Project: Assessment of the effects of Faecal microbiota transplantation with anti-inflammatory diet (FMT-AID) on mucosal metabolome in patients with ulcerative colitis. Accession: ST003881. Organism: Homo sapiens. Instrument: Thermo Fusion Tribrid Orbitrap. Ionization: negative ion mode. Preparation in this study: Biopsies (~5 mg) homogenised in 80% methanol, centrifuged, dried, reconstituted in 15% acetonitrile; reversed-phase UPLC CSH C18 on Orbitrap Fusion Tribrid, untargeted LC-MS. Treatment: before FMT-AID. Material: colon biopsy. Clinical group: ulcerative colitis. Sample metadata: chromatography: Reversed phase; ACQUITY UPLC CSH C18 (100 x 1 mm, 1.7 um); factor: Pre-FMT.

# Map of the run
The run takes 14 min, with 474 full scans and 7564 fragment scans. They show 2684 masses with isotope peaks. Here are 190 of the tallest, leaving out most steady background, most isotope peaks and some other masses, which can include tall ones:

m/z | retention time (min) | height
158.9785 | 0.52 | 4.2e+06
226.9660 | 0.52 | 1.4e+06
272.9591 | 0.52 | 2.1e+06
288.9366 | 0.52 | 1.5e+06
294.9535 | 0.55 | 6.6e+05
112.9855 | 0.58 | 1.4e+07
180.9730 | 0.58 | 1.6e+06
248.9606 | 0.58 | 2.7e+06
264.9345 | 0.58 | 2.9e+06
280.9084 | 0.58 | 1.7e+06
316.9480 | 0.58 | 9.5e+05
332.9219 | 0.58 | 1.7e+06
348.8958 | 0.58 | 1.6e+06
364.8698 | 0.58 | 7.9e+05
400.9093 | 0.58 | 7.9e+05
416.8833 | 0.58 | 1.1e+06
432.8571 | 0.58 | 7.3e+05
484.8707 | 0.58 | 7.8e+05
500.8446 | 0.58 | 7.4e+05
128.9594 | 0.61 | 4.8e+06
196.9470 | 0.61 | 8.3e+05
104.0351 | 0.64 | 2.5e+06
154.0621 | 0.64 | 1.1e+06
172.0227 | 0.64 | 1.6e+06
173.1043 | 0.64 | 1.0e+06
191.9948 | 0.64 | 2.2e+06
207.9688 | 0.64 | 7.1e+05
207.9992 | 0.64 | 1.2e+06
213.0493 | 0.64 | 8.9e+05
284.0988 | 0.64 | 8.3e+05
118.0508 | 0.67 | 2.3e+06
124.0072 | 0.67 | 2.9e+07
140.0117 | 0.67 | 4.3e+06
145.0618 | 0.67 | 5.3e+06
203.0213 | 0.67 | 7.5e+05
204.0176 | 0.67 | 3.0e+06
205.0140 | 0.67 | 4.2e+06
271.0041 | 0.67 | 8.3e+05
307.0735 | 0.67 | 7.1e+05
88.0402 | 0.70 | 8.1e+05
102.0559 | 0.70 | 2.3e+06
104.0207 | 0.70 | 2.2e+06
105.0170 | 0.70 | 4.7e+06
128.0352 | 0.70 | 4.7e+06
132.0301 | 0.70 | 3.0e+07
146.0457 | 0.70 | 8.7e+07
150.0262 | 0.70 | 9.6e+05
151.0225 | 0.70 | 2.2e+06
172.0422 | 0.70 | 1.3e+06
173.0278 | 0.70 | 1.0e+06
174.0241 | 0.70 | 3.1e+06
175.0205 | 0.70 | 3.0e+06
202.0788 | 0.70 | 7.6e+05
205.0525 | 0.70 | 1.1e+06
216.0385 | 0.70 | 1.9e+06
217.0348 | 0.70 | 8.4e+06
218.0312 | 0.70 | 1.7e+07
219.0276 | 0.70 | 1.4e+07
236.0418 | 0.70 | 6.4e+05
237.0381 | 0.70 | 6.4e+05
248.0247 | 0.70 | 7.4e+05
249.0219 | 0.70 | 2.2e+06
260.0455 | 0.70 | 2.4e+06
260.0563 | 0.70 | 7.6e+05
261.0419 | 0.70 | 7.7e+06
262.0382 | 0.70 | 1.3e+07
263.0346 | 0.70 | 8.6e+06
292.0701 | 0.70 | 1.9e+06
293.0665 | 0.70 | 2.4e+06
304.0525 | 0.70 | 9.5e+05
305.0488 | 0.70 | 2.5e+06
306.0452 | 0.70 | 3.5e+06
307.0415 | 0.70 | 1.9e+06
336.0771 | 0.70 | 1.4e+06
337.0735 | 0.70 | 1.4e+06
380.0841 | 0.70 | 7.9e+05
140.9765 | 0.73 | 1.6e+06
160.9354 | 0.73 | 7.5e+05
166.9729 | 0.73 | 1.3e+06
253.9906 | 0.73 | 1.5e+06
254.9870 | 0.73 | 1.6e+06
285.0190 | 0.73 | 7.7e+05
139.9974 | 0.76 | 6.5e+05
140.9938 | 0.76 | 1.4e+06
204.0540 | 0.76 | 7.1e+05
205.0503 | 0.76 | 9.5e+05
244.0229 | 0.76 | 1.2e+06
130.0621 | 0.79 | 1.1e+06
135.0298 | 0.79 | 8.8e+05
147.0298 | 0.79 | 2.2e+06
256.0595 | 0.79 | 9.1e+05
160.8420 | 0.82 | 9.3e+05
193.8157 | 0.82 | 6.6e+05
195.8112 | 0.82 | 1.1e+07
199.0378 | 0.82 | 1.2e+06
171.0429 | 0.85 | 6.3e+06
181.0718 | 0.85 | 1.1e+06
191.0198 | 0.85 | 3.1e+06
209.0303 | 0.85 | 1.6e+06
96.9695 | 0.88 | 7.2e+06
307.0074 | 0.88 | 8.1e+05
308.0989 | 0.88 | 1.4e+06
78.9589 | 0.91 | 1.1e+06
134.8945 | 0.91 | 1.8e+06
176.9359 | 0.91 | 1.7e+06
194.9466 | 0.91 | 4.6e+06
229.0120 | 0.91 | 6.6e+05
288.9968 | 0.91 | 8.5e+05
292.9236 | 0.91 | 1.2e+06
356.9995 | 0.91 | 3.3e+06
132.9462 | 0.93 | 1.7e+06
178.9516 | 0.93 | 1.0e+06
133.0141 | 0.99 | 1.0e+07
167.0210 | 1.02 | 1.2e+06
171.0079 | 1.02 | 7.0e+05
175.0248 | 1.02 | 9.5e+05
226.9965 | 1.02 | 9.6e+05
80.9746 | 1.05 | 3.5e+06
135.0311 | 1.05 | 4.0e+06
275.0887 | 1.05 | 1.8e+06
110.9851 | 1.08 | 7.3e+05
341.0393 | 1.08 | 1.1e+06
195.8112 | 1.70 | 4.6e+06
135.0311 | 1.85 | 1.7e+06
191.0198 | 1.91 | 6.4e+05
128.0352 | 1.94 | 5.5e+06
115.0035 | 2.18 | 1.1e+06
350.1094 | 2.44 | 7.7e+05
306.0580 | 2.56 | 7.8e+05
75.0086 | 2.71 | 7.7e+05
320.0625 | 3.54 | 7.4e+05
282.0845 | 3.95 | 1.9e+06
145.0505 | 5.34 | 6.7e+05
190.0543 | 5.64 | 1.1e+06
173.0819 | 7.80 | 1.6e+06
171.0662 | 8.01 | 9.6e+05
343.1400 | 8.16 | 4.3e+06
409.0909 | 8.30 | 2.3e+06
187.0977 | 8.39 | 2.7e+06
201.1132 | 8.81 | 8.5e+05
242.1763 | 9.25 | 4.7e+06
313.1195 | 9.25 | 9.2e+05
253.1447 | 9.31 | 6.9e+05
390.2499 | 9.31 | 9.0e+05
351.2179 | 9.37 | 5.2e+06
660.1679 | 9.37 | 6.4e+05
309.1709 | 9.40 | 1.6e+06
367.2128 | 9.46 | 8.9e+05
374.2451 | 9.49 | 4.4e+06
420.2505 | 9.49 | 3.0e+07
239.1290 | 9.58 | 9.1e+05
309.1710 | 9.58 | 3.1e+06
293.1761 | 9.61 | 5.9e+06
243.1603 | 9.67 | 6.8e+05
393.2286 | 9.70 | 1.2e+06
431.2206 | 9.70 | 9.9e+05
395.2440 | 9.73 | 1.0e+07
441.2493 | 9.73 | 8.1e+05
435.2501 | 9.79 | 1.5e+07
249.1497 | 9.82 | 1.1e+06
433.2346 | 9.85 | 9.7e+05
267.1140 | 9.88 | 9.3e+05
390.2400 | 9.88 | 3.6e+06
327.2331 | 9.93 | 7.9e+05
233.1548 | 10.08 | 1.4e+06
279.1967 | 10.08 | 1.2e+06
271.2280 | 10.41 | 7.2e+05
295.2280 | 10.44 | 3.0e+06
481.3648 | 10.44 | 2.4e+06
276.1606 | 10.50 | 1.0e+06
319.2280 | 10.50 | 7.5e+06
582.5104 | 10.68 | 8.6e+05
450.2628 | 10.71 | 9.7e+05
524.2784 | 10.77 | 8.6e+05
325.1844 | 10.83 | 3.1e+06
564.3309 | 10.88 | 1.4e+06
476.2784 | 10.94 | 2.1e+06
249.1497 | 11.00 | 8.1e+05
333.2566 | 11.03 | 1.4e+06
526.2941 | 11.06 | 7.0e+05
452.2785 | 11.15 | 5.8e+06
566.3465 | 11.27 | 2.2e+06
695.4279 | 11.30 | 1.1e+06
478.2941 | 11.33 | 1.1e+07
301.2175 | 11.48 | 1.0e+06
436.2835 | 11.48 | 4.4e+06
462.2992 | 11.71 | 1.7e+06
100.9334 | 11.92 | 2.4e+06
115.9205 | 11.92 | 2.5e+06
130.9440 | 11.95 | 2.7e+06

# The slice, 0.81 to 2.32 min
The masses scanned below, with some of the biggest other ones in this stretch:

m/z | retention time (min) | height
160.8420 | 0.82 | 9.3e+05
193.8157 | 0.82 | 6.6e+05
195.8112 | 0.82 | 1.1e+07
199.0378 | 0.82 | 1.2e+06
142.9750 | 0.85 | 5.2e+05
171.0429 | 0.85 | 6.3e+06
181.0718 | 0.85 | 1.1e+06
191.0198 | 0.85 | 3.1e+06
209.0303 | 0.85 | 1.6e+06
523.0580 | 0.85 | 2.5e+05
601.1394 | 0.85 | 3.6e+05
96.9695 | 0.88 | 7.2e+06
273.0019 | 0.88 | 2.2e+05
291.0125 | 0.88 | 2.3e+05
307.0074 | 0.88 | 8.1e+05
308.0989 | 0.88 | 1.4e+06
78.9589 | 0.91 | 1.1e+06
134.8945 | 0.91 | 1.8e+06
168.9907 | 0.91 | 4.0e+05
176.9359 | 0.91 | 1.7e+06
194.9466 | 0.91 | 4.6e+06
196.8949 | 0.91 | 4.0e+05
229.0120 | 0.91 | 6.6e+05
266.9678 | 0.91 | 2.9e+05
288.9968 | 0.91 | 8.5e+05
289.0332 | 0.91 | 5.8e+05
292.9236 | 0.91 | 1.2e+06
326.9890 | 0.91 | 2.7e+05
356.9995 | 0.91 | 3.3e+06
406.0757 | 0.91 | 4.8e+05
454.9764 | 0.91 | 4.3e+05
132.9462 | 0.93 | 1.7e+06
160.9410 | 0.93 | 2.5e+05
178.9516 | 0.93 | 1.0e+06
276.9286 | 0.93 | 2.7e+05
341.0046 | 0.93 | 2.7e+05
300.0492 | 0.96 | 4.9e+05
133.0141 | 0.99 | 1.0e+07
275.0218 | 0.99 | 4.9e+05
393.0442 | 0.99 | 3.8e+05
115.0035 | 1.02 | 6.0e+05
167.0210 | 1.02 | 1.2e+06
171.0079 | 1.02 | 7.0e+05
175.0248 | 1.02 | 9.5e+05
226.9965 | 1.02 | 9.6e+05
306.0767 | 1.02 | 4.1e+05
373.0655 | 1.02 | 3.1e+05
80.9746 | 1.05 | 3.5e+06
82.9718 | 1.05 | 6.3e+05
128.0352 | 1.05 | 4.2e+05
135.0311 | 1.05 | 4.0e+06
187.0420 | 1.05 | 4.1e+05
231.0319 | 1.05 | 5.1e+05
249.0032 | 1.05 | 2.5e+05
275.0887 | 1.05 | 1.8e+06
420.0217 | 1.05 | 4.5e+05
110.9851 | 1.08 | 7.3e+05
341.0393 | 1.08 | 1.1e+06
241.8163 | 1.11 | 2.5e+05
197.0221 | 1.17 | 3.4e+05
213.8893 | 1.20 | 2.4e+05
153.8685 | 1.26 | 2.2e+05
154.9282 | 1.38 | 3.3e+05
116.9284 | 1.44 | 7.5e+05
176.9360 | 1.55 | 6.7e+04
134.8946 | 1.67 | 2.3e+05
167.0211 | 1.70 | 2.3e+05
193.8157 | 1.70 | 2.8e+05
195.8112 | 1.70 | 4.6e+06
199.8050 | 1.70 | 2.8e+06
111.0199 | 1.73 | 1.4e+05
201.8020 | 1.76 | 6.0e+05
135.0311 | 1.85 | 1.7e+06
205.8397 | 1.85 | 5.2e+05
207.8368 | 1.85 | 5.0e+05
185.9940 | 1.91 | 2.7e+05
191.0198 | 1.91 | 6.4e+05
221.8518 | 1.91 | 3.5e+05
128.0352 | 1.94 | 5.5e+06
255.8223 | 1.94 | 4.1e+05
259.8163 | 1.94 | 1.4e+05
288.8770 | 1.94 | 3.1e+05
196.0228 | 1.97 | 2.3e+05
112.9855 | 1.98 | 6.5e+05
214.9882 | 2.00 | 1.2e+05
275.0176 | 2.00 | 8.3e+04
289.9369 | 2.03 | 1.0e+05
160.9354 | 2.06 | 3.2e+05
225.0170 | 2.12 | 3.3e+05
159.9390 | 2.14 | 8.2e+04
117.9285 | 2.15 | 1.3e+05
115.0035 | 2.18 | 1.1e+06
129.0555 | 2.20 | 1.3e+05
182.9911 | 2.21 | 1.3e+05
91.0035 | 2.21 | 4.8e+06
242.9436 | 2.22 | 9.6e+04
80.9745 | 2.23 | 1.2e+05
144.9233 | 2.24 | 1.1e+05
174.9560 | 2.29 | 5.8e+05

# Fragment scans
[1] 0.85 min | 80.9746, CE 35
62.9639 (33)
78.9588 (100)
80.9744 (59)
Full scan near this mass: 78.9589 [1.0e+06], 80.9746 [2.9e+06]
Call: The ion is H2O3P-. Possibly formed in the source.

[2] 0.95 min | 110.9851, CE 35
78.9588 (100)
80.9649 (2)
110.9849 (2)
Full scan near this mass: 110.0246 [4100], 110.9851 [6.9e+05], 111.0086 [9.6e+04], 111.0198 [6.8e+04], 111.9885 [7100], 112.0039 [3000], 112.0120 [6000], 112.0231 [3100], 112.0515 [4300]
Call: Likely Methyl dihydrogen phosphate, COP(=O)(O)O (CH5O4P, [M-H]-).
Fragment ions: 110.9849: precursor; 78.9588: O3P- metaphosphate
Structure candidates for CH5O4P [M-H]-, most likely first: 0.81 Methyl dihydrogen phosphate, COP(=O)(O)O; 0.19 not listed

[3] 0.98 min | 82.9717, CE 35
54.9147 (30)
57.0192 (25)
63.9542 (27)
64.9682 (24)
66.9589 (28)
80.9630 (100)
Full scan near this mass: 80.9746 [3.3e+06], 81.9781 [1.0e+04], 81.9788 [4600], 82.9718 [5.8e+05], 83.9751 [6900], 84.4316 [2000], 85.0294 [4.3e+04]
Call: Reads as inorganic or metal-containing ion.

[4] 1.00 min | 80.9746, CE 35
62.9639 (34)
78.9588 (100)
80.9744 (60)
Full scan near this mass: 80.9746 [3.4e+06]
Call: The ion is H2O3P-. Possibly formed in the source.

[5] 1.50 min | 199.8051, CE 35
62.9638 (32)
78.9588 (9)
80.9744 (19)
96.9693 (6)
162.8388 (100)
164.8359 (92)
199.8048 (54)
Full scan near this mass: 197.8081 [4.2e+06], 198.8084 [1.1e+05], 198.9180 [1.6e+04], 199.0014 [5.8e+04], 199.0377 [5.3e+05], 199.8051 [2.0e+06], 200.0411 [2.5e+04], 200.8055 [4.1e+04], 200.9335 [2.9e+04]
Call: Reads as inorganic or metal-containing ion.

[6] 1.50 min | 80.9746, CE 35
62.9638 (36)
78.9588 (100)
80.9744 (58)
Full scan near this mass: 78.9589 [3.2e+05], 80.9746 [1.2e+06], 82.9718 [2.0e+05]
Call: The ion is H2O3P-. Possibly formed in the source.

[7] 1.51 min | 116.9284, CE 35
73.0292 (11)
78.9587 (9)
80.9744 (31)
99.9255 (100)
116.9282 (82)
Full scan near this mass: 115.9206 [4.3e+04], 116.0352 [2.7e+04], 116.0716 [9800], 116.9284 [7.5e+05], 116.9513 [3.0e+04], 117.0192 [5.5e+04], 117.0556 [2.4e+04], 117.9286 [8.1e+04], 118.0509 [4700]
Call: Reads as inorganic or metal-containing ion.

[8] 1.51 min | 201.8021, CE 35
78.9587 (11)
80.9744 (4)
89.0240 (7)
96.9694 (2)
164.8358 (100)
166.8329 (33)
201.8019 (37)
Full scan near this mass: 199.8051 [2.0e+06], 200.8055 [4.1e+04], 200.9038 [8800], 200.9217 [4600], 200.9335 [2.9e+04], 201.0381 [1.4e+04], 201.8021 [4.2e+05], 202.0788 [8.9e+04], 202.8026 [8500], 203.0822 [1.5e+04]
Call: Reads as inorganic or metal-containing ion.

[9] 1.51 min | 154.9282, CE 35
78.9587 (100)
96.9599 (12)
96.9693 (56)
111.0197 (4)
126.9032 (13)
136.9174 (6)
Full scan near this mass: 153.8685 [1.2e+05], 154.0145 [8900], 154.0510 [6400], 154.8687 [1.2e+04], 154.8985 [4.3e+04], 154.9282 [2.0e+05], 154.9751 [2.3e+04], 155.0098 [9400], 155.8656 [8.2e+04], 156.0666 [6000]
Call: Reads as inorganic or metal-containing ion.

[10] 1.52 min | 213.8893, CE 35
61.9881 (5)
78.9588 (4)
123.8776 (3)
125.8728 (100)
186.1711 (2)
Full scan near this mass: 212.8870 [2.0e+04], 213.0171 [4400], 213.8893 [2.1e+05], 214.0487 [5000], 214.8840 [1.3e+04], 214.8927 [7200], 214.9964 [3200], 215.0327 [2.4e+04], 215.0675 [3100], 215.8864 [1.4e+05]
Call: Reads as inorganic or metal-containing ion.

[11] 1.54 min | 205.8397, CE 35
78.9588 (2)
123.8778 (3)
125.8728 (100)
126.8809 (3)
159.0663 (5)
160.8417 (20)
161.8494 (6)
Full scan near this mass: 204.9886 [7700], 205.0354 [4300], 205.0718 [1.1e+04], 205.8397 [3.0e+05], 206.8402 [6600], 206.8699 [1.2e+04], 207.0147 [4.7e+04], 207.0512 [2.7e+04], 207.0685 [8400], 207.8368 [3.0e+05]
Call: Reads as inorganic or metal-containing ion.

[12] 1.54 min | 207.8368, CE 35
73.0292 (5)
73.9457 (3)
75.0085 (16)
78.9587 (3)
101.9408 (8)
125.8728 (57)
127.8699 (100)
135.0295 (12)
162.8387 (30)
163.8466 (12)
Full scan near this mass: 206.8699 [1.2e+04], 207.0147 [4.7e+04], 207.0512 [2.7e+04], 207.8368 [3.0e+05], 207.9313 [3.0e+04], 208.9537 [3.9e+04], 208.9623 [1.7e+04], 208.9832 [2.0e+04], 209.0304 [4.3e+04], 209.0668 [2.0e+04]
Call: Reads as inorganic or metal-containing ion.

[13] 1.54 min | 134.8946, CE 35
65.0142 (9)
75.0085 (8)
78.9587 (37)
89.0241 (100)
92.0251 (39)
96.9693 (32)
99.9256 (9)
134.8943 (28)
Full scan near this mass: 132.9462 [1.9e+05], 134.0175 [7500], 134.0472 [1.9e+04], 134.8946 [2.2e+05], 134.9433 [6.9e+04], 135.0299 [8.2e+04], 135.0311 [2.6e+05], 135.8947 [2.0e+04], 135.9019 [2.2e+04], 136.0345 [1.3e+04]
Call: Reads as inorganic or metal-containing ion. This scan alone may not settle the call. The spectrum may be mixed.

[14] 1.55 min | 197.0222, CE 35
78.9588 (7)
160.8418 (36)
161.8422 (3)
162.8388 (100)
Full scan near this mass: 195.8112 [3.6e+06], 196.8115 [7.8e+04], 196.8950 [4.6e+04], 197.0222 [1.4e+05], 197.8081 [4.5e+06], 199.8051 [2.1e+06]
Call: Reads as inorganic or metal-containing ion. The spectrum may be mixed.

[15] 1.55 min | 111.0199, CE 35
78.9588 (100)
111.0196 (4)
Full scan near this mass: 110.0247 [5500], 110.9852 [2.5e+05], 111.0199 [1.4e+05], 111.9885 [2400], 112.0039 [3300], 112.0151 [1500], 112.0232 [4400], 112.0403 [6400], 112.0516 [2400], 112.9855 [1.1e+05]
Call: Reads as inorganic or metal-containing ion. The spectrum may be mixed.

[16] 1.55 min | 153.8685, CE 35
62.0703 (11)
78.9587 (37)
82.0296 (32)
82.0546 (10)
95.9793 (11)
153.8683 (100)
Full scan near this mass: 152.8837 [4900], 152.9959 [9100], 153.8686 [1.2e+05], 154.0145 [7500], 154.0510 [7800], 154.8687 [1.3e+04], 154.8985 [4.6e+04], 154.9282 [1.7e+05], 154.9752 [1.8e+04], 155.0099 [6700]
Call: Reads as inorganic or metal-containing ion. This scan alone may not settle the call.

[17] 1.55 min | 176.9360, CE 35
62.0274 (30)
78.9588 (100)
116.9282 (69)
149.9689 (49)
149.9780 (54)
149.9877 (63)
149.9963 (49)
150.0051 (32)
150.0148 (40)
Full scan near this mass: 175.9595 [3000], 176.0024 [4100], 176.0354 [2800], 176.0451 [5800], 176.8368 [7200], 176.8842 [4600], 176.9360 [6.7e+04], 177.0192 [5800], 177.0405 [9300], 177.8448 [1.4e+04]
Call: Reads as inorganic or metal-containing ion.

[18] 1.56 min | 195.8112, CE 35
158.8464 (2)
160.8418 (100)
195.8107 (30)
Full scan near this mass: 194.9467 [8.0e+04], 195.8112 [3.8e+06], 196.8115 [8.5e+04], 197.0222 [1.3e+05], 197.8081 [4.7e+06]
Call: Reads as inorganic or metal-containing ion.

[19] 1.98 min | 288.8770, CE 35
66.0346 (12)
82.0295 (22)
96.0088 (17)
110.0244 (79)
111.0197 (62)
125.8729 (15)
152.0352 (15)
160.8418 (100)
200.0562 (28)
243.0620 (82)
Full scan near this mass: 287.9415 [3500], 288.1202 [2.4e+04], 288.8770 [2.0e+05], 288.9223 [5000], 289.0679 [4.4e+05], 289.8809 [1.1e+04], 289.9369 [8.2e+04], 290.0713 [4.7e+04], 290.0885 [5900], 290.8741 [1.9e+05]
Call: Reads as inorganic or metal-containing ion. This scan alone may not settle the call. The spectrum may be mixed.

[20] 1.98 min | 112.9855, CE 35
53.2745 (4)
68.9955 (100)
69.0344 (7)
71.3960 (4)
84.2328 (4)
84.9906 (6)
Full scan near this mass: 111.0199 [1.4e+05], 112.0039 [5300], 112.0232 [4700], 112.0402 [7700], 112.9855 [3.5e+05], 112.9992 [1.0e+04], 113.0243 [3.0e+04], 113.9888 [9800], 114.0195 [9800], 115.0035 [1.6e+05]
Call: Likely Trifluoroacetic acid, O=C(O)C(F)(F)F (C2HF3O2, [M-H]-). Class: Carboxylic acids and derivatives.
Fragment ions: 84.9906: CF3O- (CO lost); 68.9955: CF3- (CO2 lost)
Structure candidates for C2HF3O2 [M-H]-, most likely first: 0.81 Trifluoroacetic acid, O=C(O)C(F)(F)F; 0.19 not listed

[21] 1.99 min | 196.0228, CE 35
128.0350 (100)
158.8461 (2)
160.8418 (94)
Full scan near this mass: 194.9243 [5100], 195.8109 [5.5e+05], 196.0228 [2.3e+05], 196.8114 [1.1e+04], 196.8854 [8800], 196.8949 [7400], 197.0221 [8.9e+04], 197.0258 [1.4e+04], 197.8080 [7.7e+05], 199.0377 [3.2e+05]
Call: Likely Pyroglutamic acid, O=C1CCC(C(=O)O)N1 (C5H7NO3, [M-H+HCOONa]-). Class: Carboxylic acids and derivatives. This ion alone may not settle the call. The spectrum may be mixed.
Fragment ions: 128.0350: C5H6NO3- (CHNaO2 lost)

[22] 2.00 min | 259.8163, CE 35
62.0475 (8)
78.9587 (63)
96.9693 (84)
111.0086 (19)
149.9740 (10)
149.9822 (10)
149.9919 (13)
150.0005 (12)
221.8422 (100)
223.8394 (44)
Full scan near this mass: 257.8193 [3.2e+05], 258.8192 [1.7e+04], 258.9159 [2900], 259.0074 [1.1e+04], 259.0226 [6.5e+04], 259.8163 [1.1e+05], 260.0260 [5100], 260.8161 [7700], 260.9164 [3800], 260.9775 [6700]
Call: Reads as inorganic or metal-containing ion.

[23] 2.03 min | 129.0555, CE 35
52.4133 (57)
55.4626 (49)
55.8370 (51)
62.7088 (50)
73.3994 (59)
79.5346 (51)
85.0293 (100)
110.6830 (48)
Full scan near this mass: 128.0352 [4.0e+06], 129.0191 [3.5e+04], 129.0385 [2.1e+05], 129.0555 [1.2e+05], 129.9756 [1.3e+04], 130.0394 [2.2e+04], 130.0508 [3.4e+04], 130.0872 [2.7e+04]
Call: Ion formula probably C6H9O3-. This scan alone may not settle the call. The spectrum may be mixed.

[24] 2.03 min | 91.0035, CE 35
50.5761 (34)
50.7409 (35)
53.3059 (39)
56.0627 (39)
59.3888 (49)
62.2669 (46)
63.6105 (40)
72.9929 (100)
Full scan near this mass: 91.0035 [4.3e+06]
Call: Ion formula probably C2H3O4-. This scan alone may not settle the call. Much of the strong signal is not assigned to this ion.

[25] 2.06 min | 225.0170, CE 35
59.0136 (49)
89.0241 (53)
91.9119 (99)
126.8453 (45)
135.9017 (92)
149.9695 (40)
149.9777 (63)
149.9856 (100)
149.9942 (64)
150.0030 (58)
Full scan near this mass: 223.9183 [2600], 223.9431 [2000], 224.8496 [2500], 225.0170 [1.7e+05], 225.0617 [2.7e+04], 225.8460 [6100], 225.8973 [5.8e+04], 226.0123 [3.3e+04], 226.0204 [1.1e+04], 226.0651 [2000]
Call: Ion formula probably C6H10O7P-. This scan alone may not settle the call. Much of the strong signal is not assigned to this ion.

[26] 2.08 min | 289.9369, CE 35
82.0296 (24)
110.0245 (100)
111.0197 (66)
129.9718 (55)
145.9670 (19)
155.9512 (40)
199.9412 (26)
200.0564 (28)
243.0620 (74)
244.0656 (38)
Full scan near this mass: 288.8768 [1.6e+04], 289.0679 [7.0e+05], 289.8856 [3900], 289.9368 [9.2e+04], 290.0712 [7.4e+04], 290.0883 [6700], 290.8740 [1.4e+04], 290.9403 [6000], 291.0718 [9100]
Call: Reads as inorganic or metal-containing ion. This scan alone may not settle the call.

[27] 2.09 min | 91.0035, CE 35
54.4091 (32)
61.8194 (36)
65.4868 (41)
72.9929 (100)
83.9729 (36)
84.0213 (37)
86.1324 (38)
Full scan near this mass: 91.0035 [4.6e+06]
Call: Ion formula probably C2H3O4-. This scan alone may not settle the call. Much of the strong signal is not assigned to this ion.

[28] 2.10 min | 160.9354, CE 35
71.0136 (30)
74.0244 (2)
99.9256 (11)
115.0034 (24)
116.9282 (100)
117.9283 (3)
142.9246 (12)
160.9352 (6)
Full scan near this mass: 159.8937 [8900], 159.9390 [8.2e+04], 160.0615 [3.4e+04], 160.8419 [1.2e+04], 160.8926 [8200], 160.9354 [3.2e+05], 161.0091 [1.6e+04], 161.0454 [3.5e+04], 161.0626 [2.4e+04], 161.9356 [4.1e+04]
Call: Reads as iron adduct ion (FeCH3N3OS-).

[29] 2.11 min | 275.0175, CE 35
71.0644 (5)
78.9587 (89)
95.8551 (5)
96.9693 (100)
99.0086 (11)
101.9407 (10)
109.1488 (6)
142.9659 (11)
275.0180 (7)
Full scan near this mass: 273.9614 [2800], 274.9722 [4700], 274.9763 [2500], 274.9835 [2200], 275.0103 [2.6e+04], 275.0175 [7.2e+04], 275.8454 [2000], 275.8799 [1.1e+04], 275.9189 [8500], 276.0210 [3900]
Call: The ion is C6H12O10P-. Class: Organooxygen compounds.
Fragment ions: 275.0180: precursor; 99.0086: C4H3O3-; 96.9693: H2O4P-; 78.9587: O3P-

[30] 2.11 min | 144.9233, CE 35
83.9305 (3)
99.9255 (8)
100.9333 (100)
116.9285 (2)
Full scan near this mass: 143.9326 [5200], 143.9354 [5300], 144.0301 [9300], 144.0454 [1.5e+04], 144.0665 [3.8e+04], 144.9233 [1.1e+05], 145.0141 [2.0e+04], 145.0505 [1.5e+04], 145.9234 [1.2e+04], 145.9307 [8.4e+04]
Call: Reads as inorganic or metal-containing ion.

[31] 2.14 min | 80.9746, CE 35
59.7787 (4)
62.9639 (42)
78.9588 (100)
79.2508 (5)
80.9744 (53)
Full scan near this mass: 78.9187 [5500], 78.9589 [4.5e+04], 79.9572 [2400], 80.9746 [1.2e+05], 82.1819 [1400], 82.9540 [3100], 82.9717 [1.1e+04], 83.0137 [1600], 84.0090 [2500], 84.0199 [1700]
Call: The ion is H2O3P-. Possibly formed in the source.

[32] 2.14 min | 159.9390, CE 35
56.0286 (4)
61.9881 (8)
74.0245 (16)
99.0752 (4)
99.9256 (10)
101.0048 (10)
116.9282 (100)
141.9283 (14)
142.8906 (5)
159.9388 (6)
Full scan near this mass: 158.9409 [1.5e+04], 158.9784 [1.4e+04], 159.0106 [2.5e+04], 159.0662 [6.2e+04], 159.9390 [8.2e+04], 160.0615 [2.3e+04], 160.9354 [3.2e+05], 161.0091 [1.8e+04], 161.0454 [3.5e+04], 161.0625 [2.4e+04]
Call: Reads as inorganic or metal-containing ion.

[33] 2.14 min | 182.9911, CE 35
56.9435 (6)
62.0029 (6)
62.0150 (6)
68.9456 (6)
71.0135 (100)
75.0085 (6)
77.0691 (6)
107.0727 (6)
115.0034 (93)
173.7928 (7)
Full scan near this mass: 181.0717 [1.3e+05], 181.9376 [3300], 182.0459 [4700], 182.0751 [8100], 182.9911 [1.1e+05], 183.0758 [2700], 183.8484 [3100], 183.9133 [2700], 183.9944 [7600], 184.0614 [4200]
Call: Tentatively Fumaric acid, O=C(O)C=CC(=O)O (C4H4O4, [M-H+HCOONa]-). This ion alone may not settle the call.
Fragment ions: 115.0034: C4H3O4- (CHNaO2 lost); 75.0085: C2H3O3-; 71.0135: C3H3O2-

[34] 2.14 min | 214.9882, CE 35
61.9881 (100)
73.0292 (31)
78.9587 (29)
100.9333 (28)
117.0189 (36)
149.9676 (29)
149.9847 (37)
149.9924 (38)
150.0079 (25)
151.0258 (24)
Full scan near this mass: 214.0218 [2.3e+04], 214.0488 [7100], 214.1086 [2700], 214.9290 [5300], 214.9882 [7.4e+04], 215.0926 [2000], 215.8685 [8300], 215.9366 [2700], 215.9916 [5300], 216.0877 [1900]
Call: Reads as inorganic or metal-containing ion. This scan alone may not settle the call.

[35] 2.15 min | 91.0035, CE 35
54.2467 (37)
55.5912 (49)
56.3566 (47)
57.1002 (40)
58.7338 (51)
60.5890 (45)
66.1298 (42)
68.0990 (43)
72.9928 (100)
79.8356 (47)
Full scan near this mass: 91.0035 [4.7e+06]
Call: Ion formula probably C2H3O4-. This scan alone may not settle the call. Much of the strong signal is not assigned to this ion.

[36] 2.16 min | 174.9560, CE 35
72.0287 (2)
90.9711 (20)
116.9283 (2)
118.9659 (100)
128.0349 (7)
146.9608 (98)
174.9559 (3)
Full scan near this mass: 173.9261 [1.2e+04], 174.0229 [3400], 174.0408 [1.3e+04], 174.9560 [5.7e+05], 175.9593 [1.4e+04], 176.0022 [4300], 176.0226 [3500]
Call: Reads as calcium adduct ion (CaC3H3O6-).

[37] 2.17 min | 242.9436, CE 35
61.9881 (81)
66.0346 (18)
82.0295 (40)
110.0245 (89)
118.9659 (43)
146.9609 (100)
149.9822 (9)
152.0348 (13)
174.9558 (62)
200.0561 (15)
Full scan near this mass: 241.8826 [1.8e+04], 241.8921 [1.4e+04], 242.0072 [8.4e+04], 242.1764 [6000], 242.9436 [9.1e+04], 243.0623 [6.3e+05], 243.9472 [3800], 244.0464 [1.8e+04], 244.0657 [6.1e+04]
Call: Unknown. The spectrum may be mixed.

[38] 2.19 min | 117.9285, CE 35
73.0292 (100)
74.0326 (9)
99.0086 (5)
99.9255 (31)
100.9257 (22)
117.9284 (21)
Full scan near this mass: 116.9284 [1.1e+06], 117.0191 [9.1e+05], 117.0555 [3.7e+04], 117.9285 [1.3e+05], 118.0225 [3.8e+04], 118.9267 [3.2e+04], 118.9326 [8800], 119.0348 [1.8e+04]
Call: Reads as inorganic or metal-containing ion. This scan alone may not settle the call.

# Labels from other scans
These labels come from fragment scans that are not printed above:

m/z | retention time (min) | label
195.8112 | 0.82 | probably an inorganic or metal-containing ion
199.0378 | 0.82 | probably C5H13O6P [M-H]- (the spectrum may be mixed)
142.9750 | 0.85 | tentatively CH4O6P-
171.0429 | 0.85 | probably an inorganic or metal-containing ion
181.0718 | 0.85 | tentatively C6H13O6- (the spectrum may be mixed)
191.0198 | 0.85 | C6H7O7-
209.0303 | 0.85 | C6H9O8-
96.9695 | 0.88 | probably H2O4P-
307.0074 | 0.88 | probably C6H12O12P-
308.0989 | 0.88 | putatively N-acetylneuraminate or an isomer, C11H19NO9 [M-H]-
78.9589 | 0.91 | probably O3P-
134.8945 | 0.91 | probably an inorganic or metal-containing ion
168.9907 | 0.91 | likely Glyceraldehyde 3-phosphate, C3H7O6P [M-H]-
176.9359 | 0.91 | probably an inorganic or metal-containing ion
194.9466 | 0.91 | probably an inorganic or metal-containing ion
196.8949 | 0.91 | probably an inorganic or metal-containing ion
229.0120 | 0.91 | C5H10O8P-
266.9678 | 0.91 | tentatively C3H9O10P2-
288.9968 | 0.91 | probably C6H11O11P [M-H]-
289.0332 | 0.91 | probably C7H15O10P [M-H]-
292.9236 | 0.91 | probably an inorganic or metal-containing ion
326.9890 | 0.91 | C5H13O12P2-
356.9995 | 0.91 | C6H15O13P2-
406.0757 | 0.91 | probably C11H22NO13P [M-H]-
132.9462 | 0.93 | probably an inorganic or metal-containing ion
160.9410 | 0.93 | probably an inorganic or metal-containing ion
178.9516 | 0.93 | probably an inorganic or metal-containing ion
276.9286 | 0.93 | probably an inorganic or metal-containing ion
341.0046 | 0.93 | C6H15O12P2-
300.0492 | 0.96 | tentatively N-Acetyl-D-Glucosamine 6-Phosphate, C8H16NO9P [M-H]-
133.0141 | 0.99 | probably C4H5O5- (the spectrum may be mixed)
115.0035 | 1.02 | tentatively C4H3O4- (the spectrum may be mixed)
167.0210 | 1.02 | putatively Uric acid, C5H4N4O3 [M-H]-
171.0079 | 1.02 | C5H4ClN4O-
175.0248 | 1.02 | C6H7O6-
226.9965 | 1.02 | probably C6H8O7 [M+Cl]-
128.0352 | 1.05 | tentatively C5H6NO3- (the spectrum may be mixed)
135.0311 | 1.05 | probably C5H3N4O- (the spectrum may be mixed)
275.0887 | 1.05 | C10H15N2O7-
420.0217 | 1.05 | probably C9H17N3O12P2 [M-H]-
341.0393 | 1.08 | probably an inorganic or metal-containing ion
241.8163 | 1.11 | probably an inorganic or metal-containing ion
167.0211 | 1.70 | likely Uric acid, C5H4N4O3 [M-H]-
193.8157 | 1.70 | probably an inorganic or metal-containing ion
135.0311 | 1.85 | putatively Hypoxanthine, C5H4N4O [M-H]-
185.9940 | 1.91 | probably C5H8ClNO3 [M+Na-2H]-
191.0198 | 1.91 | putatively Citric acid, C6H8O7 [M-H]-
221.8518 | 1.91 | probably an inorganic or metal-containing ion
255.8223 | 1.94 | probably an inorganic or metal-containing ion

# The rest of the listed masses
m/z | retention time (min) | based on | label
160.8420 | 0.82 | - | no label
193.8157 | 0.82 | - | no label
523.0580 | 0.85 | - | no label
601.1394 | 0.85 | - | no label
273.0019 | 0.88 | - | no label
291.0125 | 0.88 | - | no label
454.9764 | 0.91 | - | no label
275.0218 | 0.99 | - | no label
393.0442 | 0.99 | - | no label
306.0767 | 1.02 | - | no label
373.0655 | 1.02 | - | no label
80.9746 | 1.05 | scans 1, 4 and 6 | probably H2O3P-
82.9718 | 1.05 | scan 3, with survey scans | probably an isotope peak of 80.9746
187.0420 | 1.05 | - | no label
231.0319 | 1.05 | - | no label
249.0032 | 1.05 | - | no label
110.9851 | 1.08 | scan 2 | likely Methyl dihydrogen phosphate, CH5O4P [M-H]-
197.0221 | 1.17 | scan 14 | probably an inorganic or metal-containing ion
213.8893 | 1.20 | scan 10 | probably an inorganic or metal-containing ion
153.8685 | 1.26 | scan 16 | probably an inorganic or metal-containing ion
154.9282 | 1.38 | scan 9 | probably an inorganic or metal-containing ion
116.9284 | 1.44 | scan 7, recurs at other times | probably an inorganic or metal-containing ion (perhaps background, or a peak's tail)
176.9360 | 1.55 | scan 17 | probably an inorganic or metal-containing ion
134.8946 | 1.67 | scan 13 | probably an inorganic or metal-containing ion
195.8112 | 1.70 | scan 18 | probably an inorganic or metal-containing ion
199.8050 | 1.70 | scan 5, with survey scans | probably an isotope peak of 197.8081
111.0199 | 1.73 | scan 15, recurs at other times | probably an inorganic or metal-containing ion (perhaps background, or a peak's tail)
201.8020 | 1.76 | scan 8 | probably an inorganic or metal-containing ion
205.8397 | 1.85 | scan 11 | probably an inorganic or metal-containing ion
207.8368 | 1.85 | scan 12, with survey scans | probably an isotope peak of 205.8397
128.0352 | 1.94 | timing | probably [M-H]- of the molecule that gives 196.0228 (likely Pyroglutamic acid)
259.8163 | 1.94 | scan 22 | probably an inorganic or metal-containing ion
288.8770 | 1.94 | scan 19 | probably an inorganic or metal-containing ion
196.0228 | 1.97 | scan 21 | likely Pyroglutamic acid, C5H7NO3 [M-H+HCOONa]- (the spectrum may be mixed)
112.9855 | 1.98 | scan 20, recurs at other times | likely Trifluoroacetic acid, C2HF3O2 [M-H]-, usually a lab contaminant (perhaps background, or a peak's tail)
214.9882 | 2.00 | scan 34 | probably an inorganic or metal-containing ion
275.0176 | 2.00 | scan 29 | C6H12O10P-
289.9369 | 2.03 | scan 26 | probably an inorganic or metal-containing ion
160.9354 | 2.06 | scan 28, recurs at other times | probably an iron adduct ion (perhaps background, or a peak's tail)
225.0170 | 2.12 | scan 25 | tentatively C6H10O7P- (the spectrum may be mixed)
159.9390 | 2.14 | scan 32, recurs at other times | probably an inorganic or metal-containing ion (perhaps background, or a peak's tail)
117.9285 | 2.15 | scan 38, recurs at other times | probably an inorganic or metal-containing ion (perhaps background, or a peak's tail)
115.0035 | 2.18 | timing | probably [M-H]- of the molecule that gives 182.9911 (tentatively Fumaric acid)
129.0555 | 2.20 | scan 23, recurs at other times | tentatively C6H9O3- (the spectrum may be mixed) (perhaps background, or a peak's tail)
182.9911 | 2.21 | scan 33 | tentatively Fumaric acid, C4H4O4 [M-H+HCOONa]-
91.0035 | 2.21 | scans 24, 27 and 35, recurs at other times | tentatively C2H3O4- (the spectrum may be mixed) (perhaps background, or a peak's tail)
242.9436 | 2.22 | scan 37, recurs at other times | no label (perhaps background, or a peak's tail)
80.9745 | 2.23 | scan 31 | probably H2O3P-
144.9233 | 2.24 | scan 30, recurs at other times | probably an inorganic or metal-containing ion (perhaps background, or a peak's tail)
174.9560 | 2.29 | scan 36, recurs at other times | probably a calcium adduct ion (perhaps background, or a peak's tail)

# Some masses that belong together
- At 1.97 min, 2 masses probably come from one molecule, likely Pyroglutamic acid (C5H7NO3): 196.0228 [M-H+HCOONa]- and 128.0352 [M-H]-.
- At 2.21 min, 2 masses probably come from one molecule, tentatively Fumaric acid (C4H4O4): 182.9911 [M-H+HCOONa]- and 115.0035 [M-H]-.